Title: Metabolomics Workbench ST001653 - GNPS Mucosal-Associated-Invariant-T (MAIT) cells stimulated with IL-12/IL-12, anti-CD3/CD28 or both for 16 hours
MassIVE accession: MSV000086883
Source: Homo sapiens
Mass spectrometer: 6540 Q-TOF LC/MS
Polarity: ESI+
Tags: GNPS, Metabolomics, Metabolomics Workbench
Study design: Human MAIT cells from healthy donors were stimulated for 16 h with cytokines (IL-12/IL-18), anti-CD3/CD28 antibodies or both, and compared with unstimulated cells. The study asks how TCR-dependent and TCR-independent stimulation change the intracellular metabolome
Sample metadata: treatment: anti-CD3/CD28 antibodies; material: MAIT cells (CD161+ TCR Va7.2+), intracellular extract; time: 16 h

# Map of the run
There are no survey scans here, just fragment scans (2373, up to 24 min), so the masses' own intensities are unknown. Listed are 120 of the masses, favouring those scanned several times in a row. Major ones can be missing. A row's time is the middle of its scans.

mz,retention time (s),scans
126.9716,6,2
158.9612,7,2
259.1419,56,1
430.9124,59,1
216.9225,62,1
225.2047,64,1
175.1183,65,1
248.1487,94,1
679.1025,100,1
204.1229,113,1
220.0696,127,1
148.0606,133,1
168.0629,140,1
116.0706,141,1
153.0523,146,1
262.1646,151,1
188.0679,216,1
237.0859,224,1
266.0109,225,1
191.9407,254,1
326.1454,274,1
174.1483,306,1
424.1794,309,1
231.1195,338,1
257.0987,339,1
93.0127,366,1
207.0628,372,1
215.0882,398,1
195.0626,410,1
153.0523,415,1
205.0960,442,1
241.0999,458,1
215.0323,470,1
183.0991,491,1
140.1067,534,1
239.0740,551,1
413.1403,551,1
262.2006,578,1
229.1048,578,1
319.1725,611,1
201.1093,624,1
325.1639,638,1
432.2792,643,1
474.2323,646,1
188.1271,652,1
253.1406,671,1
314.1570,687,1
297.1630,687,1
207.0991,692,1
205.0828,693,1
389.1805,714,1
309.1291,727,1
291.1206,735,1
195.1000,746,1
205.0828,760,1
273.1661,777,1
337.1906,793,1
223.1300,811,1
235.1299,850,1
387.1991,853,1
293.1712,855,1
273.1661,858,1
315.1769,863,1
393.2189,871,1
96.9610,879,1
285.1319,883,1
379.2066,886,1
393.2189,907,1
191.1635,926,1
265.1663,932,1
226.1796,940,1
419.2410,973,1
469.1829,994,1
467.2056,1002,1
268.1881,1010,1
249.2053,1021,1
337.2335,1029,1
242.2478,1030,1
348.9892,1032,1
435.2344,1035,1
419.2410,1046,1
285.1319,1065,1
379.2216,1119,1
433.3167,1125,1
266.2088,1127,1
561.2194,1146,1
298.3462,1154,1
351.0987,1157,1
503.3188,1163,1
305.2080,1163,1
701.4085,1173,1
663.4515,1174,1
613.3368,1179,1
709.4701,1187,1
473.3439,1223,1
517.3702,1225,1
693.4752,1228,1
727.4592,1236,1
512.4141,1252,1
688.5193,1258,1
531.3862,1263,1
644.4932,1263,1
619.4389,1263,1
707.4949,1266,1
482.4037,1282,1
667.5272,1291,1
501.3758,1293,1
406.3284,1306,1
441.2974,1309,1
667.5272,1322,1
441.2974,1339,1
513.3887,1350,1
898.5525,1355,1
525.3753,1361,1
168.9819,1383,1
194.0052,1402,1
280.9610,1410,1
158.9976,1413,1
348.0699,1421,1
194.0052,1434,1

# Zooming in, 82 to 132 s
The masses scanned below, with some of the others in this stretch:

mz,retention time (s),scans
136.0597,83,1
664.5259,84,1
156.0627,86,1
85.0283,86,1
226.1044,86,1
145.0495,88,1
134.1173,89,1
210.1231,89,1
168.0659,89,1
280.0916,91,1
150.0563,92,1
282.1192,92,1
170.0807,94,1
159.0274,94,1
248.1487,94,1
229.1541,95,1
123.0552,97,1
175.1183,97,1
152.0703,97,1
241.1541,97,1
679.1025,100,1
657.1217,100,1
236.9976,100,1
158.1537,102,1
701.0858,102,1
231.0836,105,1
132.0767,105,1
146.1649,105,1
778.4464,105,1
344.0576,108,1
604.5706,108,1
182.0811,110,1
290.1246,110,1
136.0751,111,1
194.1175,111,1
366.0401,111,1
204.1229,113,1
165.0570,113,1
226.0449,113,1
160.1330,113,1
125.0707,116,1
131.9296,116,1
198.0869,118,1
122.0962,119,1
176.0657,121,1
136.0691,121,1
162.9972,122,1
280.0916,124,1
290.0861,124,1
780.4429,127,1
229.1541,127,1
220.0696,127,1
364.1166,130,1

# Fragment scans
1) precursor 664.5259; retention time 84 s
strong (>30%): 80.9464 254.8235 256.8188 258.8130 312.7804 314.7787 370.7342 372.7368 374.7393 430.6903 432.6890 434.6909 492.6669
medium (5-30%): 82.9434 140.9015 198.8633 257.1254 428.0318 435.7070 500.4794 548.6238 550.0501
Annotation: Reads as inorganic or metal-containing ion. Confidence 0.65.

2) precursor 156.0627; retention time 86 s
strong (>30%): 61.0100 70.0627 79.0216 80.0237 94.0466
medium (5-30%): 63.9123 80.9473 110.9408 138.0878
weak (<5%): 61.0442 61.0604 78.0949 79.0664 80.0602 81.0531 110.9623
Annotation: Neutral losses: C3H2O3 to 70.0627. By mass alone: 80.0237 C3H2N3+. No formula scored well. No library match.

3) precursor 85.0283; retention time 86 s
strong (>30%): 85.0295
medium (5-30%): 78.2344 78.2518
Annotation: Ion formula probably C4H5O2+. Possibly formed in the source.

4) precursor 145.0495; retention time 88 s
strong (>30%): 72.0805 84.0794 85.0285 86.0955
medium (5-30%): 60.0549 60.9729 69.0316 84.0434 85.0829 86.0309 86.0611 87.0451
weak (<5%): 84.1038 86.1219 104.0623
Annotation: Neutral losses: C2H4O2 to 85.0285. By mass alone: 85.0285 C4H5O2+, 84.0434 C4H6NO+. No formula scored well. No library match.

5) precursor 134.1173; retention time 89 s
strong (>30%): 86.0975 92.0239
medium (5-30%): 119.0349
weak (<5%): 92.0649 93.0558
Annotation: Ion formula C6H16NO2+; adduct and structure open.

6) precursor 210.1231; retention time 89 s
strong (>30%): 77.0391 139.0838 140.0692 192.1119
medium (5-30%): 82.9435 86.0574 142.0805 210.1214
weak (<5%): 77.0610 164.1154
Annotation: Likely formula C10H15N3O2 ([M+H]+, ion C10H16N3O2+). A better scan would help confirm this. Confidence 0.78.
Fragment ions:
  210.1214 precursor
  192.1119 C10H14N3O+ (H2O lost)
  77.0391 C6H5+

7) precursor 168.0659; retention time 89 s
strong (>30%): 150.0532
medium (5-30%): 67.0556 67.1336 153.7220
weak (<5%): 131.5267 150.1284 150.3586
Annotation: Ion formula probably C8H10NO3+.

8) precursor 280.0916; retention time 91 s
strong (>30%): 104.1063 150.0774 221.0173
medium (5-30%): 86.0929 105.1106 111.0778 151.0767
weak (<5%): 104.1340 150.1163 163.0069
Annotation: Ion formula C8H20NNaO6P+; adduct and structure open.

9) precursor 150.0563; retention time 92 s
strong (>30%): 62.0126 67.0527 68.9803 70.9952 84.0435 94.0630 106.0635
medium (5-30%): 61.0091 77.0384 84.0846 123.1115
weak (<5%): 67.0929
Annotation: By mass alone: 77.0384 C6H5+. No formula scored well. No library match.

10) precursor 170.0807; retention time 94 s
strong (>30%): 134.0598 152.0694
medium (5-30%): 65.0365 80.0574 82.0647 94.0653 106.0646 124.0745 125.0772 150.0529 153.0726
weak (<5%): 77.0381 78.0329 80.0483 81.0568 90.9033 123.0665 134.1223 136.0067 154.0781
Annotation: Likely formula C8H11NO3 ([M+H]+, ion C8H12NO3+). A better scan would help confirm this. Confidence 0.93.
Structure candidates for C8H11NO3 [M+H]+, most likely first:
  pyridoxine, Cc1ncc(CO)c(CO)c1O: 0.44
  5,6-bis(hydroxymethyl)-2-methylpyridin-3-ol, Cc1nc(CO)c(CO)cc1O: 0.07
  2,5-bis(hydroxymethyl)-4-methylpyridin-3-ol, Cc1c(CO)cnc(CO)c1O: 0.04
  3,5-bis(hydroxymethyl)-6-methyl-1H-pyridin-2-one, Cc1[nH]c(=O)c(CO)cc1CO: 0.03
  [4,5-bis(hydroxymethyl)-3-pyridinyl]methanol, OCc1cncc(CO)c1CO: 0.03
  other: 0.39
Fragment ions:
  134.0598 C8H8NO+ (2 H2O lost)
  124.0745 C7H10NO+ (CH2O2 lost)
  106.0646 C7H8N+ (CH2O2 + H2O lost)
  94.0653 C6H8N+ (C2H4O3 lost)
  82.0647 C5H8N+ (C3H4O3 lost)

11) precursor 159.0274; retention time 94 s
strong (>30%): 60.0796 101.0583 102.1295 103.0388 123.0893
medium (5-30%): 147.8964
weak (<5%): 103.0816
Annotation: Ion formula probably C5H4N4NaO+. Some main peaks are unassigned, so the spectrum may be mixed.

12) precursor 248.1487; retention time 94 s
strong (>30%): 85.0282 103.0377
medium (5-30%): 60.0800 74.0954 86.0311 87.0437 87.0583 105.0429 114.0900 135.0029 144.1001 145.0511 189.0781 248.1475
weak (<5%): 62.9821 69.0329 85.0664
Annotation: CAR 4:0;O, C11H21NO5, [M+H]+; acylcarnitine by its class-specific fragments.
Fragment ions:
  248.1475 precursor
  87.0437 C4H7O2+
  85.0282 C4H5O2+
  74.0954 C4H12N+
  60.0800 C3H10N+

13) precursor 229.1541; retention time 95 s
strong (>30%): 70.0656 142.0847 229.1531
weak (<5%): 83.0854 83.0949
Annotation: Likely formula C11H20N2O3 ([M+H]+, ion C11H21N2O3+). Confidence 0.71.
Fragment ions:
  229.1531 precursor
  70.0656 C4H8N+

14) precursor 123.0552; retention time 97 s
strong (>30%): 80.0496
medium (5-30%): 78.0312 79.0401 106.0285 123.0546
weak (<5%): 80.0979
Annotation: Tentatively Nicotinamide, NC(=O)c1cccnc1 (C6H6N2O, [M+H]+). Confidence 0.69.
Structure candidates for C6H6N2O [M+H]+, most likely first:
  Nicotinamide, NC(=O)c1cccnc1: 0.69
  other: 0.31
Fragment ions:
  123.0546 precursor
  106.0285 C6H4NO+ (NH3 lost)
  80.0496 C5H6N+ (HNCO lost)

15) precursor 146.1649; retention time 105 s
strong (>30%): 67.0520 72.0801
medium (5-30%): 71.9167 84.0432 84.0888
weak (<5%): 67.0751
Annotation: Likely formula C7H19N3 ([M+H]+, ion C7H20N3+). Confidence 0.96.
Structure candidates for C7H19N3 [M+H]+, most likely first:
  spermidine, NCCCCNCCCN: 0.47
  other: 0.53
Fragment ions:
  72.0801 C4H10N+ (C3H10N2 lost)

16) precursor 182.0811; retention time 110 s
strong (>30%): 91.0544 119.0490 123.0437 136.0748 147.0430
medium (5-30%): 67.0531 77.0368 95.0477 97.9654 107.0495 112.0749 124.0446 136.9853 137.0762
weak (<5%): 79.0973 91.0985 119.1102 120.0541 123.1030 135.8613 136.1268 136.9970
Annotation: Formula C9H11NO3, ion [M+H]+. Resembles Tyrosine (NC(Cc1ccc(O)cc1)C(=O)O) but not peak for peak; possibly an isomer.
Fragment ions:
  147.0430 C9H7O2+ (H2O + NH3 lost)
  136.0748 C8H10NO+ (CH2O2 lost)
  123.0437 C7H7O2+ (C2H5NO lost)
  119.0490 C8H7O+ (CH5NO2 lost)
  107.0495 C7H7O+ (C2H5NO2 lost)
  91.0544 C7H7+ (C2H5NO3 lost)

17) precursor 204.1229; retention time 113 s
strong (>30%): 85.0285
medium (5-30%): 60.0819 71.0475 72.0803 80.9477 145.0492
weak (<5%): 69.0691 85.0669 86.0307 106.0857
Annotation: Ion formula C9H18NO4+; adduct and structure open. Confidence 1.00.
Fragment ions:
  145.0492 C6H9O4+ (C3H9N lost)
  85.0285 C4H5O2+
  72.0803 C4H10N+
  69.0691 C5H9+

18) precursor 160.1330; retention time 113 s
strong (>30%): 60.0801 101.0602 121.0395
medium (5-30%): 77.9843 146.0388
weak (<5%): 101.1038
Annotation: Ion formula C8H18NO2+; adduct and structure open. Confidence 1.00.
Fragment ions:
  101.0602 C5H9O2+ (C3H9N lost)
  60.0801 C3H10N+

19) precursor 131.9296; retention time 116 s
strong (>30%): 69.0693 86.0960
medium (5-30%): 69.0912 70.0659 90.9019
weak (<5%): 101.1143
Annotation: No formula scored well. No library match.

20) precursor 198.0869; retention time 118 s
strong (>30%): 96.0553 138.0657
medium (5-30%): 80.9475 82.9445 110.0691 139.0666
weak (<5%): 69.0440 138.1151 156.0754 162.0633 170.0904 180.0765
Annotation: Likely formula C8H11N3O3 ([M+H]+, ion C8H12N3O3+). Confidence 0.98.
Structure candidates for C8H11N3O3 [M+H]+, most likely first:
  3-(2-acetamido-1H-imidazol-5-yl)propanoic acid, CC(=O)Nc1ncc(CCC(=O)O)[nH]1: 0.19
  CC(=O)Nc1nc[nH]c1CCC(=O)O (in silico): 0.03
  other: 0.78
Fragment ions:
  180.0765 C8H10N3O2+ (H2O lost)
  138.0657 C6H8N3O+ (C2H4O2 lost)
  96.0553 C4H6N3+

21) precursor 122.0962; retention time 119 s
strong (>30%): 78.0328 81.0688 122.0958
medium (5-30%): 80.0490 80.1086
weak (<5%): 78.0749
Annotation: Ion formula C8H12N+; adduct and structure open. Confidence 0.93.
Fragment ions:
  122.0958 precursor
  81.0688 C6H9+ (C2H3N lost)
  80.0490 C5H6N+ (C3H6 lost)
  78.0328 C5H4N+ (C3H8 lost)

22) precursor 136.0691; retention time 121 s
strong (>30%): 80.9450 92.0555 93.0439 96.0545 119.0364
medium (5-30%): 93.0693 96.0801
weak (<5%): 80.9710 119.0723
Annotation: No formula scored well. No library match.

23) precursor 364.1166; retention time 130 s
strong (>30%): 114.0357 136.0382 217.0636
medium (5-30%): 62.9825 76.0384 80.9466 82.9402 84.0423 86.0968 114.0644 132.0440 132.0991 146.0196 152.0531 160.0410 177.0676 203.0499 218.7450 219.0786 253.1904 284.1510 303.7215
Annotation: By mass alone: 86.0968 C5H12N+, 76.0384 C2H6NO2+. No formula scored well. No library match.

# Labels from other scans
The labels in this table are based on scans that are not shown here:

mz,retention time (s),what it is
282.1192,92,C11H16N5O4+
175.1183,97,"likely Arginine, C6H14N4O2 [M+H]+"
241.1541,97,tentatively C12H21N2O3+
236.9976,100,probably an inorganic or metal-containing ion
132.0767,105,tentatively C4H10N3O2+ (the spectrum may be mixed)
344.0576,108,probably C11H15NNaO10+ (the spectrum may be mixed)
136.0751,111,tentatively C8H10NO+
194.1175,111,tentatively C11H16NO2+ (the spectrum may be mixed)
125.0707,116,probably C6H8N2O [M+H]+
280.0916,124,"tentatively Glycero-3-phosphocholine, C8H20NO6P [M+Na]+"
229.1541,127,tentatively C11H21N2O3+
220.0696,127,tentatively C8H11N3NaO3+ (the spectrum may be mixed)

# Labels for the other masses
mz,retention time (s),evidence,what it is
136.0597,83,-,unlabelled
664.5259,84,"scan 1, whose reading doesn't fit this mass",unlabelled
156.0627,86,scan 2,unlabelled
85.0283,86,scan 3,tentatively C4H5O2+
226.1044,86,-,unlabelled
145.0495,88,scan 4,unlabelled
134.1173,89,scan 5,probably C6H16NO2+
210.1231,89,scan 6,probably C10H15N3O2 [M+H]+
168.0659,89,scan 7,tentatively C8H10NO3+
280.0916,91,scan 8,probably C8H20NNaO6P+
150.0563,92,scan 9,unlabelled
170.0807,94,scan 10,probably C8H11NO3 [M+H]+
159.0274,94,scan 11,tentatively C5H4N4NaO+ (the spectrum may be mixed)
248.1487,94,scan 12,"CAR 4:0;O, C11H21NO5 [M+H]+"
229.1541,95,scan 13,probably C11H20N2O3 [M+H]+
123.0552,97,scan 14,"tentatively Nicotinamide, C6H6N2O [M+H]+"
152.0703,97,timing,probably [M+H-H2O]+ of the molecule that gives 170.0807 (C8H11NO3)
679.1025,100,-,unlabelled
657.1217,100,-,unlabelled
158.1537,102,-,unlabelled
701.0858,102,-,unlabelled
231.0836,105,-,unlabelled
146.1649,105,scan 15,probably C7H19N3 [M+H]+
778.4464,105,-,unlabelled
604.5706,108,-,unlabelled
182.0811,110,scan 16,"tentatively Tyrosine or an isomer, C9H11NO3 [M+H]+"
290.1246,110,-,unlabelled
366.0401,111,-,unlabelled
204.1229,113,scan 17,C9H18NO4+
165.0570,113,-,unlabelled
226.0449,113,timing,probably [M+2Na-H]+ of the molecule that gives 182.0811 (tentatively Tyrosine or an isomer)
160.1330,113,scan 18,C8H18NO2+
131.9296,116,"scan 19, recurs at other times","unlabelled (perhaps background, or a peak's tail)"
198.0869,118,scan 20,probably C8H11N3O3 [M+H]+
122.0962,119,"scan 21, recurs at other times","C8H12N+ (perhaps background, or a peak's tail)"
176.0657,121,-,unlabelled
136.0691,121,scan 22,unlabelled
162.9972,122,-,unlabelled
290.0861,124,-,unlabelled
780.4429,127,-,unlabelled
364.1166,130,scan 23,unlabelled

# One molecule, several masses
- At 94 s, 2 masses probably come from one molecule, C8H11NO3: 170.0807 [M+H]+ and 152.0703 [M+H-H2O]+.
- At 110 s, 2 masses probably come from one molecule, tentatively Tyrosine or an isomer (C9H11NO3): 182.0811 [M+H]+ and 226.0449 [M+2Na-H]+.